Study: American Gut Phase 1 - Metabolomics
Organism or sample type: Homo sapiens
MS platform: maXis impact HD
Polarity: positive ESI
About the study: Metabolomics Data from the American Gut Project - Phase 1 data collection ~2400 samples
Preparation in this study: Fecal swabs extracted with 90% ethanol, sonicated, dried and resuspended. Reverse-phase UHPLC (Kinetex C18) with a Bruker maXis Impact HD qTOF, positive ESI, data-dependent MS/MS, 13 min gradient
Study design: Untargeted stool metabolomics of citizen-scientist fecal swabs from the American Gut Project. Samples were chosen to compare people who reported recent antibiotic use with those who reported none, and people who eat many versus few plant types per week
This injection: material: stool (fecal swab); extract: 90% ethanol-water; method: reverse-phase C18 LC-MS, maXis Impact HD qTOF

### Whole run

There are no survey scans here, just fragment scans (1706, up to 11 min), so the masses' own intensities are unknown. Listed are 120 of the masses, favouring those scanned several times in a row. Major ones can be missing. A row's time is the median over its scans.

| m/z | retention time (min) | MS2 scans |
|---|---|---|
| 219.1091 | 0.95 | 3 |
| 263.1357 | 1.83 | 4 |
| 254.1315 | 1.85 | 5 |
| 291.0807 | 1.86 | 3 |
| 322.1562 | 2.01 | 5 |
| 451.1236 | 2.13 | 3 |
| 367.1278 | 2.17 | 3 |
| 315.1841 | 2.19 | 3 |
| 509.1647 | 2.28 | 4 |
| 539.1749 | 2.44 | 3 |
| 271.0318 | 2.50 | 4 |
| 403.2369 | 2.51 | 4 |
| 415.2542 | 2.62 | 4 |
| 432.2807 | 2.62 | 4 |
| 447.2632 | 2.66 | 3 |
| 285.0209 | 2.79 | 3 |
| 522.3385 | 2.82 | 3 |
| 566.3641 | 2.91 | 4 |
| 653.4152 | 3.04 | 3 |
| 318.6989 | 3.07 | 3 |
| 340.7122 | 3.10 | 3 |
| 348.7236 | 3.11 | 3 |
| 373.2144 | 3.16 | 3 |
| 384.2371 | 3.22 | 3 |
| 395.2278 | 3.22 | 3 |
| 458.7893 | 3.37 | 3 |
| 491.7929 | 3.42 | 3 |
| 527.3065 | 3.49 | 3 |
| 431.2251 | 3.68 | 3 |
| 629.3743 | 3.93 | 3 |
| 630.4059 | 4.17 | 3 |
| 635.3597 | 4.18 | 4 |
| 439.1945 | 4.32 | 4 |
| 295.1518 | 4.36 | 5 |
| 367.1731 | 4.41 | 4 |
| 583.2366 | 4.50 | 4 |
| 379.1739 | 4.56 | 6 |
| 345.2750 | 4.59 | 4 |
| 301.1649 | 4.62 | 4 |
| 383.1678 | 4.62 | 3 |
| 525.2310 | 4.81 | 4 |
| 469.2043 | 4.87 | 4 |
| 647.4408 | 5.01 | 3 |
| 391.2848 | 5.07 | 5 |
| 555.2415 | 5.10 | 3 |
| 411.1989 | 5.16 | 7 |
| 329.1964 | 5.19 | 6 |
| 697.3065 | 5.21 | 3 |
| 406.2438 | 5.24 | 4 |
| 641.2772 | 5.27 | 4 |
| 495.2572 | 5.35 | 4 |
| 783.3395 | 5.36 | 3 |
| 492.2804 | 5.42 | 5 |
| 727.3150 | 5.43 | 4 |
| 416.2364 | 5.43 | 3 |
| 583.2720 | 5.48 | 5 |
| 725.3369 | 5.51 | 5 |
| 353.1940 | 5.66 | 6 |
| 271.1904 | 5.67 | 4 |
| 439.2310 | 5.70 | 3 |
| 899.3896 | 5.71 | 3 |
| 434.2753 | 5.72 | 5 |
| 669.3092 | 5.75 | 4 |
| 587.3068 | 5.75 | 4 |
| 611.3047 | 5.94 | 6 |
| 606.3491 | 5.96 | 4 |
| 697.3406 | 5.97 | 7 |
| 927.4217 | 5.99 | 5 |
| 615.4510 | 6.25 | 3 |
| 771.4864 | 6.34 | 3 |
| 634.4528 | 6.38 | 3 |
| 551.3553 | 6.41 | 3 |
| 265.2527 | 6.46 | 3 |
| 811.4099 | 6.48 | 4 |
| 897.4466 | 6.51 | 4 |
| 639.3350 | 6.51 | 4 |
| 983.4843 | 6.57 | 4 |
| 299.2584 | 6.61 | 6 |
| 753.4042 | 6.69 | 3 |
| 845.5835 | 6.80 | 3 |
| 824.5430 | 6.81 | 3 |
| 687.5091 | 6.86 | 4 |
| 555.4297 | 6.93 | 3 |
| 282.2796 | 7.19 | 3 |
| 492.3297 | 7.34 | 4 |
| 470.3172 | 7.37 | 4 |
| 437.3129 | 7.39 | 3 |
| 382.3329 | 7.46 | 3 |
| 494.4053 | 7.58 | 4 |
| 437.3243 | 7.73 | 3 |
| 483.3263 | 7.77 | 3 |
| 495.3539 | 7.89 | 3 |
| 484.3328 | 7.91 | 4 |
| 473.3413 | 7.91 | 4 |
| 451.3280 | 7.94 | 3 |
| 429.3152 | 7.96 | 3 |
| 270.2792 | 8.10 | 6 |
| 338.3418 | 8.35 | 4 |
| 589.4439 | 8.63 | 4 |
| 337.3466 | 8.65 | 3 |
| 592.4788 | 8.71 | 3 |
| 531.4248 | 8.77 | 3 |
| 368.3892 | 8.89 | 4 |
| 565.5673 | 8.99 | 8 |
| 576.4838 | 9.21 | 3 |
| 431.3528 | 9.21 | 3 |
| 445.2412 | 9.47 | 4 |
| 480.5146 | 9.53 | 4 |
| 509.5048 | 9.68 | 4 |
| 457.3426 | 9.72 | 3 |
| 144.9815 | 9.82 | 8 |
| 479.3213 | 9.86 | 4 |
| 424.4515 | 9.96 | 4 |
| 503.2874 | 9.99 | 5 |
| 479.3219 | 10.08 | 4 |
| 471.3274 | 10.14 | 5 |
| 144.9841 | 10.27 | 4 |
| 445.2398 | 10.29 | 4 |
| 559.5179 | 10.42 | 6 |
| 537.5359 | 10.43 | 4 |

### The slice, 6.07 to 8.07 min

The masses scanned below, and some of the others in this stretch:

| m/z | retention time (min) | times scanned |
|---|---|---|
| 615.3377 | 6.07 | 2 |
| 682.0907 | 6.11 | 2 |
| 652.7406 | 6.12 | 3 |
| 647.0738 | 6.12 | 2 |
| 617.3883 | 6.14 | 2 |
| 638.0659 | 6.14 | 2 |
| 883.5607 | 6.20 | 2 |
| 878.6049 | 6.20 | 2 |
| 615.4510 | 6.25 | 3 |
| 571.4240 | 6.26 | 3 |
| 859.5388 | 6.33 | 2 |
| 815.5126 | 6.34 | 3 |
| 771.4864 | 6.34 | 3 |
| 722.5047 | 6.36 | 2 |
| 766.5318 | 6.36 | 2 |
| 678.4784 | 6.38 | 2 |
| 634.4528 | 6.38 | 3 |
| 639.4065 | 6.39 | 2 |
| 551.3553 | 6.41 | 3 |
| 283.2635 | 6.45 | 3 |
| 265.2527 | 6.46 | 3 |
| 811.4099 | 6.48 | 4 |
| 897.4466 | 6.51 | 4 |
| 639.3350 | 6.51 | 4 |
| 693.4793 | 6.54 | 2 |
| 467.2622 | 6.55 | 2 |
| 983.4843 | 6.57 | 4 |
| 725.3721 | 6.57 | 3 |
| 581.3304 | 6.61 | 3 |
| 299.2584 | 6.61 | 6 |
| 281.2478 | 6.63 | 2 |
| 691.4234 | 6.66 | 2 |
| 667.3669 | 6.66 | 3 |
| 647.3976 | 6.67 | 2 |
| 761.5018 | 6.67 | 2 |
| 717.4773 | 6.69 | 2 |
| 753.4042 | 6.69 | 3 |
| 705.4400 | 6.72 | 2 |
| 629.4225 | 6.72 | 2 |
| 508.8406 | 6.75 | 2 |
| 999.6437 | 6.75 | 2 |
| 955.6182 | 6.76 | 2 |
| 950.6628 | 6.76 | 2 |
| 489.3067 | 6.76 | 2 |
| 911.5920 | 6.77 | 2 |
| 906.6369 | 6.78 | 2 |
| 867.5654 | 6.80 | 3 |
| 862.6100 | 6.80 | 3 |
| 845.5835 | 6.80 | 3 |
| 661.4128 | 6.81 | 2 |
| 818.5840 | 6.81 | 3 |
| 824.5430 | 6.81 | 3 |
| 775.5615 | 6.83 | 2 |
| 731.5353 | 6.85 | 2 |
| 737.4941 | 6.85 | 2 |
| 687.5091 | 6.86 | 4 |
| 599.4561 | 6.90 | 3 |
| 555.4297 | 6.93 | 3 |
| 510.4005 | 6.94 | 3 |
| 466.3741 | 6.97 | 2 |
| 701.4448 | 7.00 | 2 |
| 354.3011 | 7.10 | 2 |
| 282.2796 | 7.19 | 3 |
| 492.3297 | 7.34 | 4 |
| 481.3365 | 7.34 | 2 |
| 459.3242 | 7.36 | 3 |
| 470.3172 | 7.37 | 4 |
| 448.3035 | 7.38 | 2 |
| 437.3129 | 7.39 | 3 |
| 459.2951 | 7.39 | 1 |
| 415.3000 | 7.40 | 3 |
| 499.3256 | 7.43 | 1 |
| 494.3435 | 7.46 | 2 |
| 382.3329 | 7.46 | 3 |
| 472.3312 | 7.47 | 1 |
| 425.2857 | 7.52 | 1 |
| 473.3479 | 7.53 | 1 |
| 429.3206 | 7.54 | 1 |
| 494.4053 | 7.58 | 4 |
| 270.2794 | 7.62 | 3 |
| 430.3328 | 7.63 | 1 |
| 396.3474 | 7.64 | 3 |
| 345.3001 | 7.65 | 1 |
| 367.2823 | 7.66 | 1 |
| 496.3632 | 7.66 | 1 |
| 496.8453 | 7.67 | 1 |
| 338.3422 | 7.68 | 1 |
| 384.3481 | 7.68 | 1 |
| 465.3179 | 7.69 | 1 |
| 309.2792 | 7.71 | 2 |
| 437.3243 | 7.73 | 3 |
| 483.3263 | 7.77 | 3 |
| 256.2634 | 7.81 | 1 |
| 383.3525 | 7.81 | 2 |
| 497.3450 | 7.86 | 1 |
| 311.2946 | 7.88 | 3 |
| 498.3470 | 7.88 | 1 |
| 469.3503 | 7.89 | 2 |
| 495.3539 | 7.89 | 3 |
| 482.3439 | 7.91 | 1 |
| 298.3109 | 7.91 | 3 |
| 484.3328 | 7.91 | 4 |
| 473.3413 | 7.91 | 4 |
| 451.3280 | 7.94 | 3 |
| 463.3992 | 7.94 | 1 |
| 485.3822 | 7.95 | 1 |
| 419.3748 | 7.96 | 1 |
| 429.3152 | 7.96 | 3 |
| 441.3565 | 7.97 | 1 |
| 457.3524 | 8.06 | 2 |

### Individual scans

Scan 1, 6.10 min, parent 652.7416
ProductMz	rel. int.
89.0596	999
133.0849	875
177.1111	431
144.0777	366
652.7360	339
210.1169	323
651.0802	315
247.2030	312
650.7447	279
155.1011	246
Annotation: Low-mass fragments fit 89.0596 C4H9O2+.

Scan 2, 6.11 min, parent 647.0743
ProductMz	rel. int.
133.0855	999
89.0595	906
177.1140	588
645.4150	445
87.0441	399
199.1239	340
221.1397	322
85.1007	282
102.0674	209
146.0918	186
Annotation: Low-mass fragments fit 146.0918 C5H12N3O2+, 89.0595 C4H9O2+, 87.0441 C4H7O2+, 85.1007 C6H13+.

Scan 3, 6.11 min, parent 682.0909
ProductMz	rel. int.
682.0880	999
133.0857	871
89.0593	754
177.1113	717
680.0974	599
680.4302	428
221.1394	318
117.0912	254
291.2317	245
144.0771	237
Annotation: Low-mass fragments fit 117.0912 C6H13O2+, 89.0593 C4H9O2+.

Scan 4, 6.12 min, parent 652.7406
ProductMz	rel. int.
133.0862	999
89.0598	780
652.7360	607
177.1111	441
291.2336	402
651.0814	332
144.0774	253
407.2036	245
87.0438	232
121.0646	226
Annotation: Low-mass fragments fit 89.0598 C4H9O2+, 87.0438 C4H7O2+.

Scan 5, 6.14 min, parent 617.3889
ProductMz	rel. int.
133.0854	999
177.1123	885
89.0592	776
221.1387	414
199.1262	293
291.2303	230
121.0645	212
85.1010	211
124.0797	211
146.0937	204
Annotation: Low-mass fragments fit 89.0592 C4H9O2+, 85.1010 C6H13+.

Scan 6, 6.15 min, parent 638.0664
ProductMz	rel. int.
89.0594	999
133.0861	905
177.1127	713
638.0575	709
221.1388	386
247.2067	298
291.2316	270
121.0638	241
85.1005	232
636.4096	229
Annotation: Low-mass fragments fit 89.0594 C4H9O2+, 85.1005 C6H13+.

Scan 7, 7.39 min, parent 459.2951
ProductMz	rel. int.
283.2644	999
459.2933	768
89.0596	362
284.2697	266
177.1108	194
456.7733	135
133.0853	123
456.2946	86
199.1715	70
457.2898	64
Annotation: Mass differences fit C6H8O6 to 283.2644. Low-mass fragments fit 89.0596 C4H9O2+.

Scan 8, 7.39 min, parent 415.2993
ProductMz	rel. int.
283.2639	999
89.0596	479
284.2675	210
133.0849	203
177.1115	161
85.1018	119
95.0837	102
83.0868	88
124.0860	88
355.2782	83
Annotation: Low-mass fragments fit 124.0860 C6H10N3+, 89.0596 C4H9O2+, 85.1018 C6H13+.

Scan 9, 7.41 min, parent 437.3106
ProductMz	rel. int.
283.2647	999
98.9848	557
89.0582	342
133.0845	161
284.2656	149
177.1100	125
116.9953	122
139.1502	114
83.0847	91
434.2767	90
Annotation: Best ion formula, uncertain: C22H45O8+. A better scan would help confirm this.

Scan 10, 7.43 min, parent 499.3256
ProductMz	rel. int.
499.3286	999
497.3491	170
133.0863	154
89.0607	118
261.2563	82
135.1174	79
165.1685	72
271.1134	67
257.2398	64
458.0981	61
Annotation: Low-mass fragments fit 135.1174 C10H15+.

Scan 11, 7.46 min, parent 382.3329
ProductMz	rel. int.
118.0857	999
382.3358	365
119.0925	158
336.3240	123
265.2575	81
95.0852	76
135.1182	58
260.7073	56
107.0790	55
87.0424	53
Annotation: Likely the lipid FA 18:1 amide of valine (C23H43NO3, [M+H]+). A better scan would help confirm this. Estimated probability 0.80.
Peak assignments:
  336.3240 C22H42NO+
  118.0857 C5H12NO2+
  95.0852 C7H11+

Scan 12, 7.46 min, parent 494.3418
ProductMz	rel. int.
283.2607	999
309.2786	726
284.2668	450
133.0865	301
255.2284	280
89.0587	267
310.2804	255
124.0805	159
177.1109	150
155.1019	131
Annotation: Best ion formula, uncertain: C26H49NNaO6+. A better scan would help confirm this.

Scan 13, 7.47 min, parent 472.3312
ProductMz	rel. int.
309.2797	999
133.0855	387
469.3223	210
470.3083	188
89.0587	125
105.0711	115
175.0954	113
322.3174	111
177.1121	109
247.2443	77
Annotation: Low-mass fragments fit 89.0587 C4H9O2+.

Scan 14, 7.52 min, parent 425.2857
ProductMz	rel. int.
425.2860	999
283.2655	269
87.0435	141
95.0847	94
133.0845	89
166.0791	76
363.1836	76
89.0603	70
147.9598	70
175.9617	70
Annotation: Best ion formula, uncertain: C22H42NaO6+.

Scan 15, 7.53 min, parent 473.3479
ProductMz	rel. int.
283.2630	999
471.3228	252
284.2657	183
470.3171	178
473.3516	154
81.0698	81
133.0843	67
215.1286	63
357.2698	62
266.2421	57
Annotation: Best ion formula, uncertain: C26H49O7+. This ion alone may not settle the call. Estimated probability 0.84.
Peak assignments:
  473.3516 C26H49O7+ precursor
  283.2630 C18H35O2+
  215.1286 C11H19O4+
  81.0698 C6H9+

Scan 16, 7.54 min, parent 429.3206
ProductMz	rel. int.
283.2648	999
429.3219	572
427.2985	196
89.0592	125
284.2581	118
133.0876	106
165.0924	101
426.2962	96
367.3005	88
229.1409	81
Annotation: Best ion formula, uncertain: C24H45O6+. A better scan would help confirm this.

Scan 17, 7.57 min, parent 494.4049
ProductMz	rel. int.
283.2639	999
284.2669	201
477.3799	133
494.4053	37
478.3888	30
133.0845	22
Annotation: Composition C26H56NO7+; not identified further. Some main peaks are unassigned, so the spectrum may be mixed.

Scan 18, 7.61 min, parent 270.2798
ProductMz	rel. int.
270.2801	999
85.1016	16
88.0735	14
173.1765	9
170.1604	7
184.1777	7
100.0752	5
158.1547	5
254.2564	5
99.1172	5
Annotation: Ion C17H36NO+, likely [M+H]+ of C17H35NO; structure open. Estimated probability 0.79.
Peak assignments:
  270.2801 C17H36NO+ precursor
  100.0752 C5H10NO+
  99.1172 C7H15+
  85.1016 C6H13+
Chance of each structure for C17H35NO [M+H]+:
  46% Capsi-amide, CC(=O)NCCCCCCCCCCCCC(C)C
  3% 4-tridecylmorpholine, CCCCCCCCCCCCCN1CCOCC1
  51% none of these

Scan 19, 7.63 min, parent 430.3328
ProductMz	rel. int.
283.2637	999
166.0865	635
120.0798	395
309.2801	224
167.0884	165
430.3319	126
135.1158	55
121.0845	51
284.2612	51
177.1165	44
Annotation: A weak lead: FA 18:1 amide of phenylalanine, C27H43NO3, [M+H]+. Estimated probability 0.62.
Peak assignments:
  430.3319 C27H44NO3+ precursor
  309.2801 C20H37O2+
  283.2637 C18H35O2+
  166.0865 C9H12NO2+
  135.1158 C10H15+
  120.0798 C8H10N+

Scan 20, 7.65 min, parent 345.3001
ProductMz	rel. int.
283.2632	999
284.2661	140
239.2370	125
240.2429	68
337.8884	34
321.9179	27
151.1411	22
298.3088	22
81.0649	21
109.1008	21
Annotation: [M+H]+ of C20H40O4; probably 2-(2-hydroxyethoxy)ethyl hexadecanoate, CCCCCCCCCCCCCCCC(=O)OCCOCCO or a near isomer. Estimated probability 0.79. Likely class: Fatty Acyls.
Peak assignments:
  283.2632 C18H35O2+
  239.2370 C16H31O+

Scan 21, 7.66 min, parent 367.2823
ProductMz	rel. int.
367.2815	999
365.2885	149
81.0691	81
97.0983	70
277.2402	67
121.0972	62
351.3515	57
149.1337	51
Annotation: Appears at about the same time as scan 20, and together they fit one molecule, C20H40O4, as [M+H]+ there and [M+Na]+ here. From this scan alone: Best ion formula, uncertain: C22H39O4+. A better scan would help confirm this.

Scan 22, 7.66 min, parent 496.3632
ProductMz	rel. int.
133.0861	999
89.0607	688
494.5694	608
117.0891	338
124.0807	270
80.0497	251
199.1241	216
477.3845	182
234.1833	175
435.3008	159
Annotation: Best ion formula, uncertain: C28H50NO6+.

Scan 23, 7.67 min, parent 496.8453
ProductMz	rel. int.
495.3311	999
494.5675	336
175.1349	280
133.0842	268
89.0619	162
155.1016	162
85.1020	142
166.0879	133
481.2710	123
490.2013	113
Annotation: Low-mass fragments fit 85.1020 C6H13+.

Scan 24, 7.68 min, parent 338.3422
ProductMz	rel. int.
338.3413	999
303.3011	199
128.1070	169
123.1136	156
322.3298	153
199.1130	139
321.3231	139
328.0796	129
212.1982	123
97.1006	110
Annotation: Composition C22H44NO+; not identified further. A better scan would help confirm this.

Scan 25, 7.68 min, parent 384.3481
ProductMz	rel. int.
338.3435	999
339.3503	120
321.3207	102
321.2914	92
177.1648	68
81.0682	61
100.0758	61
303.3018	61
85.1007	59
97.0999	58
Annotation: Ion C23H46NO3+, likely [M+H]+ of C23H45NO3; structure open.

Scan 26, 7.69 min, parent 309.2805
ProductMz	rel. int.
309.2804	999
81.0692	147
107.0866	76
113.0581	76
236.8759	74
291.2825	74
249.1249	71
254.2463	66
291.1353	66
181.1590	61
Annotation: Composition C20H37O2+; not identified further. A better scan would help confirm this.

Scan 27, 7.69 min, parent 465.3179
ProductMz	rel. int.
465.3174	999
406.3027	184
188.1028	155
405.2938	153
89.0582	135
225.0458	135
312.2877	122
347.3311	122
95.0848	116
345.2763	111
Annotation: Best ion formula, uncertain: C27H45O6+. A better scan would help confirm this.

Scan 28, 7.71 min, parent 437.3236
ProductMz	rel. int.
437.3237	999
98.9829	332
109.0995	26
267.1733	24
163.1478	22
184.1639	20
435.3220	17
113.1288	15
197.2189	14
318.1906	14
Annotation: Best ion formula, uncertain: C24H46NaO5+. This ion alone may not settle the call. Estimated probability 0.58.
Peak assignments:
  437.3237 C24H46NaO5+ precursor
  163.1478 C12H19+

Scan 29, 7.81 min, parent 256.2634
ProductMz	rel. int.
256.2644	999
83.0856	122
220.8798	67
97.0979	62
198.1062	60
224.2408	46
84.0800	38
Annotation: Best ion formula, uncertain: C16H34NO+.

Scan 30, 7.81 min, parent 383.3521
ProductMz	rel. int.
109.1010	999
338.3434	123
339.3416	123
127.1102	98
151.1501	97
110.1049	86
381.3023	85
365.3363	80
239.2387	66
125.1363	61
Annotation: Composition C24H47O3+; not identified further. A better scan would help confirm this. Estimated probability 0.96.
Peak assignments:
  109.1010 C8H13+

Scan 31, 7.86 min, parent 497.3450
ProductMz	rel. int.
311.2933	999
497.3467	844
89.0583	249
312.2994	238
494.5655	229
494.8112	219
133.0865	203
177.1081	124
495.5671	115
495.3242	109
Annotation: Best ion formula, uncertain: C28H49O7+. A better scan would help confirm this.

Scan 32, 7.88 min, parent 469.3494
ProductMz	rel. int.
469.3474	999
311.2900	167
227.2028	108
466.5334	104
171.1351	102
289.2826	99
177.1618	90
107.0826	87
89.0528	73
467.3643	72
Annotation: Unknown.

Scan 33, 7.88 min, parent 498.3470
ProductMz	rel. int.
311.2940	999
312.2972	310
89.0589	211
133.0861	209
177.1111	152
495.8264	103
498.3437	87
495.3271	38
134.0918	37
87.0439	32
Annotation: Low-mass fragments fit 89.0589 C4H9O2+.

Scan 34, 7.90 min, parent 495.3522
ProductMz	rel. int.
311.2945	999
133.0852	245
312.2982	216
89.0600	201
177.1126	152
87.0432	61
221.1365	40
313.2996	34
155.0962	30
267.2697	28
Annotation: Best ion formula, uncertain: C24H52N2O6P+. A better scan would help confirm this. Estimated probability 0.71.
Peak assignments:
  311.2945 C20H39O2+
  87.0432 C4H7O2+

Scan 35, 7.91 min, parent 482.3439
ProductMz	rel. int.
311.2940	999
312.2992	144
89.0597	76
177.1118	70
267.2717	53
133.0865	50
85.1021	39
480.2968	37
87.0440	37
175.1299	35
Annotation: Low-mass fragments fit 89.0597 C4H9O2+.

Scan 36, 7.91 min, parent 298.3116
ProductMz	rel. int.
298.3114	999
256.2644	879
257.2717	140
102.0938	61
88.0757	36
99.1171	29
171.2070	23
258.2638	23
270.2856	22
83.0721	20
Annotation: Ion C19H40NO+, likely [M+H]+ of C19H39NO; structure open. Estimated probability 0.86.
Peak assignments:
  298.3114 C19H40NO+ precursor
  256.2644 C16H34NO+
  88.0757 C4H10NO+

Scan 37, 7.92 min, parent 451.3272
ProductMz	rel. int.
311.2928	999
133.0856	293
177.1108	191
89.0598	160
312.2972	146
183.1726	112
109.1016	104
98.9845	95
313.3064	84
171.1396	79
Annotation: Low-mass fragments fit 109.1016 C8H13+, 89.0598 C4H9O2+.

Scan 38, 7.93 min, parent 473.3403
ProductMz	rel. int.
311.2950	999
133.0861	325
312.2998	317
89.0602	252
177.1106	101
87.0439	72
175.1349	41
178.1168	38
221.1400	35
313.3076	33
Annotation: Tentatively Phylloquinone, CC(=CCC1=C(C)C(=O)c2ccccc2C1=O)CCCC(C)CCCC(C)CCCC(C)C or a related isomer (C31H46O2, [M+Na]+). A better scan would help confirm this. Estimated probability 0.51.
Peak assignments:
  311.2950 C20H39O2+
  87.0439 C4H7O2+

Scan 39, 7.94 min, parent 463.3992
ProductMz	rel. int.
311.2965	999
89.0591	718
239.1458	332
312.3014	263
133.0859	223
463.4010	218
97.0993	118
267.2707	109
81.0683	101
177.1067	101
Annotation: Composition C26H55O6+; not identified further. A better scan would help confirm this. Some main peaks are unassigned, so the spectrum may be mixed.

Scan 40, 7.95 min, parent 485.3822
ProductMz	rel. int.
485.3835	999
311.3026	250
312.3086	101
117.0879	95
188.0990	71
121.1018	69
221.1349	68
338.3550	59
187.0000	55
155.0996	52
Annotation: Best ion formula, uncertain: C28H53O6+. A better scan would help confirm this.

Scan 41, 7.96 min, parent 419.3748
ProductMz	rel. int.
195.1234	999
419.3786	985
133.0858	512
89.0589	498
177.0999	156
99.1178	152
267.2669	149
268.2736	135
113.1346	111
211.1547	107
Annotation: Candidate ion formulas, none certain: C24H51O5+ 0.16. Low-mass fragments fit 89.0589 C4H9O2+.

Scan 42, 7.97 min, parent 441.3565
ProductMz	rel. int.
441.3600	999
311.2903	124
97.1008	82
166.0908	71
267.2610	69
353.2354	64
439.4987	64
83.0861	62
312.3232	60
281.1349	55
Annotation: Low-mass fragments fit 97.1008 C7H13+, 83.0861 C6H11+.

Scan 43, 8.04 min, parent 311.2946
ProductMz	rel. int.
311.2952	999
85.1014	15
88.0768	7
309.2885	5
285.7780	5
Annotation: Ion C20H39O2+, likely [M+H]+ of C20H38O2; structure open.

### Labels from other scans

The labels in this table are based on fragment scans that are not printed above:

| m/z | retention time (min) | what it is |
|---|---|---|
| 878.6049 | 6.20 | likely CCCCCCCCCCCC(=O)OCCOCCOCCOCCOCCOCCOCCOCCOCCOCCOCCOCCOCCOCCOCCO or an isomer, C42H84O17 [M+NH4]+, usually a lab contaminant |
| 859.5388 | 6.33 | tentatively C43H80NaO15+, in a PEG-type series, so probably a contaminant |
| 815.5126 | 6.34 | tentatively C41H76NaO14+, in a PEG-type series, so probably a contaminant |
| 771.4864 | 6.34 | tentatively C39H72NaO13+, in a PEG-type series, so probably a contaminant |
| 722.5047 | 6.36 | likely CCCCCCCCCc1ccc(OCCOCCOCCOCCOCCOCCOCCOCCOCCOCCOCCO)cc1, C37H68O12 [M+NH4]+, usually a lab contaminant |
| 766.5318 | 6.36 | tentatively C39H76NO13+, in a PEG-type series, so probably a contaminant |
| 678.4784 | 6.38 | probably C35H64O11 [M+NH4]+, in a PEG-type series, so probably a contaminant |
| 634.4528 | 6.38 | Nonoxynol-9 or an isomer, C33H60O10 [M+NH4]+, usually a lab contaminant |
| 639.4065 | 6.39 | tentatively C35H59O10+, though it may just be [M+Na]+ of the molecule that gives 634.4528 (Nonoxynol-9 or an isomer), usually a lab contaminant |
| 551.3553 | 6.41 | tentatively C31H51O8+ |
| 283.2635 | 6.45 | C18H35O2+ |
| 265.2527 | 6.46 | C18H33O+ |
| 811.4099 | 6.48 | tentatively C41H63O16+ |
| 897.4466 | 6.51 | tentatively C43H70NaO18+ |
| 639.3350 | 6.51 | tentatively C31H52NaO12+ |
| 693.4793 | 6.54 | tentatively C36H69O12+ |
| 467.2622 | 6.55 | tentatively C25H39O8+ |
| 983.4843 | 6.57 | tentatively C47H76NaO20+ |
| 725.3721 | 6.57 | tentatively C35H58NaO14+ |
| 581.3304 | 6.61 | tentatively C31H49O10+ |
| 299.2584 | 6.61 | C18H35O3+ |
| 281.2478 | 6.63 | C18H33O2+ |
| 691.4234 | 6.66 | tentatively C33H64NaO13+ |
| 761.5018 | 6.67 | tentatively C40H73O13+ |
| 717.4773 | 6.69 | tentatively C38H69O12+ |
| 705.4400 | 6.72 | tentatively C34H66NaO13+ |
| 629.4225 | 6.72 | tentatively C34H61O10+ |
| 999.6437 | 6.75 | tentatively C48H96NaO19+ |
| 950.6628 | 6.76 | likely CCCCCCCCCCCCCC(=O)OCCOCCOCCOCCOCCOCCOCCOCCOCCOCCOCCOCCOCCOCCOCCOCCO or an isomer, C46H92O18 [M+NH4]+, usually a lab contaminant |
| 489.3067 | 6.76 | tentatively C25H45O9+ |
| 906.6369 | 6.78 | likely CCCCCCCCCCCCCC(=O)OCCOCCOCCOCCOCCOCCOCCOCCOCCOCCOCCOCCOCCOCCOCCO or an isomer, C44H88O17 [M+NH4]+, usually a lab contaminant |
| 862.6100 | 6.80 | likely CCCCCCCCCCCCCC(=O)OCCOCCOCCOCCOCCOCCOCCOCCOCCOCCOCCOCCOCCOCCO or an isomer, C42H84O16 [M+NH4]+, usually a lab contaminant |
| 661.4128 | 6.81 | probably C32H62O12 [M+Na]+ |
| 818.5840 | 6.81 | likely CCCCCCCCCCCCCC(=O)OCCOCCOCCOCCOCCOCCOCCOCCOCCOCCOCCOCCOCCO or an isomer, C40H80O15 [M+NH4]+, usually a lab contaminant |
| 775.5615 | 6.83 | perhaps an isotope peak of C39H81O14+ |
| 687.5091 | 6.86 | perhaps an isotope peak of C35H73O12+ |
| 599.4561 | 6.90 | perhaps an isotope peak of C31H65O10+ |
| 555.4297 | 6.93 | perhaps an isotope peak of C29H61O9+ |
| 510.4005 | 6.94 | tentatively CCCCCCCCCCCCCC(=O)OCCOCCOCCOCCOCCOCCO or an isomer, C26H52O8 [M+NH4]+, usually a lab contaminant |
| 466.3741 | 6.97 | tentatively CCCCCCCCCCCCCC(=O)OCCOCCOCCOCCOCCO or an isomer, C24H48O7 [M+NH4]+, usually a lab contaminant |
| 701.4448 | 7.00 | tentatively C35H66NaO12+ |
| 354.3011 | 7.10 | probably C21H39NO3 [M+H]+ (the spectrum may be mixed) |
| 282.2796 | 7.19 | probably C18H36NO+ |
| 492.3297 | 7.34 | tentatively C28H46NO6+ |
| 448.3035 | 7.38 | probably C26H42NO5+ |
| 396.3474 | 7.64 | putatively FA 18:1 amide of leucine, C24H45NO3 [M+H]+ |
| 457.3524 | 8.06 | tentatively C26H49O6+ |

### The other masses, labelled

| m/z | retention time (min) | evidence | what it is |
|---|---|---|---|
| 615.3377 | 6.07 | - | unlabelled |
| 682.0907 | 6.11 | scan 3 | unlabelled |
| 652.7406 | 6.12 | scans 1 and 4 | unlabelled |
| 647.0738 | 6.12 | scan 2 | unlabelled |
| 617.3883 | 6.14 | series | likely a PEG-type polymer or detergent, one of a series 44.026 Da apart in neutral mass |
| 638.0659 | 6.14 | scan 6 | unlabelled |
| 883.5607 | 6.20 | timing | probably [M+Na]+ of the molecule that gives 878.6049 (C42H84O17), usually a lab contaminant |
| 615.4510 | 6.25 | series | likely a PEG-type polymer or detergent, one of a series 44.026 Da apart in neutral mass |
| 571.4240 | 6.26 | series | likely a PEG-type polymer or detergent, one of a series 44.026 Da apart in neutral mass |
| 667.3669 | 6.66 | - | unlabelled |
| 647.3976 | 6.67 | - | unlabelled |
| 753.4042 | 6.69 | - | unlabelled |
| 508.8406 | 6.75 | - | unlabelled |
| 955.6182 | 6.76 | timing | probably [M+Na]+ of the molecule that gives 950.6628 (C46H92O18), usually a lab contaminant |
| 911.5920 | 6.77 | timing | probably [M+Na]+ of the molecule that gives 906.6369 (C44H88O17), usually a lab contaminant |
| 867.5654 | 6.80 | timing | probably [M+Na]+ of the molecule that gives 862.6100 (C42H84O16), usually a lab contaminant |
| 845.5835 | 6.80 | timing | probably [M+H]+ of the molecule that gives 862.6100 (C42H84O16), usually a lab contaminant |
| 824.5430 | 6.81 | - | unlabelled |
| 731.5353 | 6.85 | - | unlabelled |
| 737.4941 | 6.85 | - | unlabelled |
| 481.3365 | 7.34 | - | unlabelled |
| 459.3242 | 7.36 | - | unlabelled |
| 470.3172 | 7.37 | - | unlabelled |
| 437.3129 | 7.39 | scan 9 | tentatively C22H45O8+ |
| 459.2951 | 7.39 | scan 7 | unlabelled |
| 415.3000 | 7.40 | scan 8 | unlabelled |
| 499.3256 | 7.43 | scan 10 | unlabelled |
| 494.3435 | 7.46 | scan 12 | tentatively C26H49NNaO6+ |
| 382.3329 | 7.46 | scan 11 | likely FA 18:1 amide of valine, C23H43NO3 [M+H]+ |
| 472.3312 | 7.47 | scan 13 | unlabelled |
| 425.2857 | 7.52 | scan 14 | tentatively C22H42NaO6+ |
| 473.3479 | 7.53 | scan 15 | tentatively C26H49O7+ |
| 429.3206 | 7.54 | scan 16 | tentatively C24H45O6+ |
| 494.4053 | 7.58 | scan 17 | probably C26H56NO7+ (the spectrum may be mixed) |
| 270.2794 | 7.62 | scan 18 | probably C17H35NO [M+H]+ |
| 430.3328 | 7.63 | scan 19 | tentatively FA 18:1 amide of phenylalanine, C27H43NO3 [M+H]+ |
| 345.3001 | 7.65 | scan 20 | likely 2-(2-hydroxyethoxy)ethyl hexadecanoate or an isomer, C20H40O4 [M+H]+, usually a lab contaminant |
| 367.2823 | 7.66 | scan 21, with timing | tentatively C22H39O4+, though it may just be [M+Na]+ of the molecule that gives 345.3001 (likely 2-(2-hydroxyethoxy)ethyl hexadecanoate or an isomer), usually a lab contaminant |
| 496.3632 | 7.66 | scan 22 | tentatively C28H50NO6+ |
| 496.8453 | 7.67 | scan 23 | unlabelled |
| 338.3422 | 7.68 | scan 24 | probably C22H44NO+ |
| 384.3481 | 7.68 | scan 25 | probably C23H45NO3 [M+H]+ |
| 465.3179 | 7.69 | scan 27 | tentatively C27H45O6+ |
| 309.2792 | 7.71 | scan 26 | probably C20H37O2+ |
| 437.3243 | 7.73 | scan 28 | tentatively C24H46NaO5+ |
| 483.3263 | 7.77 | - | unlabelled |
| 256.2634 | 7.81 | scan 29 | tentatively C16H34NO+ |
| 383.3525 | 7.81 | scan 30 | probably C24H47O3+ |
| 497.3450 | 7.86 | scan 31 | tentatively C28H49O7+ |
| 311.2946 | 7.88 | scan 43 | probably C20H38O2 [M+H]+ |
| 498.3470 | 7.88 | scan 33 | unlabelled |
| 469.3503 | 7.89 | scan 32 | unlabelled |
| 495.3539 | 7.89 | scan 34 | tentatively C24H52N2O6P+ |
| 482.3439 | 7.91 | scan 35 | unlabelled |
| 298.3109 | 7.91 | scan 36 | probably C19H39NO [M+H]+ |
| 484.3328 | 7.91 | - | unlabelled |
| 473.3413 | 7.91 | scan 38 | tentatively Phylloquinone or an isomer, C31H46O2 [M+Na]+ |
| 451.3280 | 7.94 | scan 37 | unlabelled |
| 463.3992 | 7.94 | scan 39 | probably C26H55O6+ (the spectrum may be mixed) |
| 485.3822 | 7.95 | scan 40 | tentatively C28H53O6+ |
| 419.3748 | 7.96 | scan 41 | unlabelled |
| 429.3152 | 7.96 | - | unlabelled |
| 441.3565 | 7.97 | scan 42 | unlabelled |

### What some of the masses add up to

- At 6.20 min, 2 masses probably come from one molecule, likely CCCCCCCCCCCC(=O)OCCOCCOCCOCCOCCOCCOCCOCCOCCOCCOCCOCCOCCOCCOCCO or an isomer (C42H84O17), usually a lab contaminant: 878.6049 [M+NH4]+ and 883.5607 [M+Na]+.
- At 6.76 min, 2 masses probably come from one molecule, likely CCCCCCCCCCCCCC(=O)OCCOCCOCCOCCOCCOCCOCCOCCOCCOCCOCCOCCOCCOCCOCCOCCO or an isomer (C46H92O18), usually a lab contaminant: 950.6628 [M+NH4]+ and 955.6182 [M+Na]+.
- At 6.78 min, 2 masses probably come from one molecule, likely CCCCCCCCCCCCCC(=O)OCCOCCOCCOCCOCCOCCOCCOCCOCCOCCOCCOCCOCCOCCOCCO or an isomer (C44H88O17), usually a lab contaminant: 906.6369 [M+NH4]+ and 911.5920 [M+Na]+.
- At 6.80 min, 3 masses probably come from one molecule, likely CCCCCCCCCCCCCC(=O)OCCOCCOCCOCCOCCOCCOCCOCCOCCOCCOCCOCCOCCOCCO or an isomer (C42H84O16), usually a lab contaminant: 862.6100 [M+NH4]+, 845.5835 [M+H]+ and 867.5654 [M+Na]+.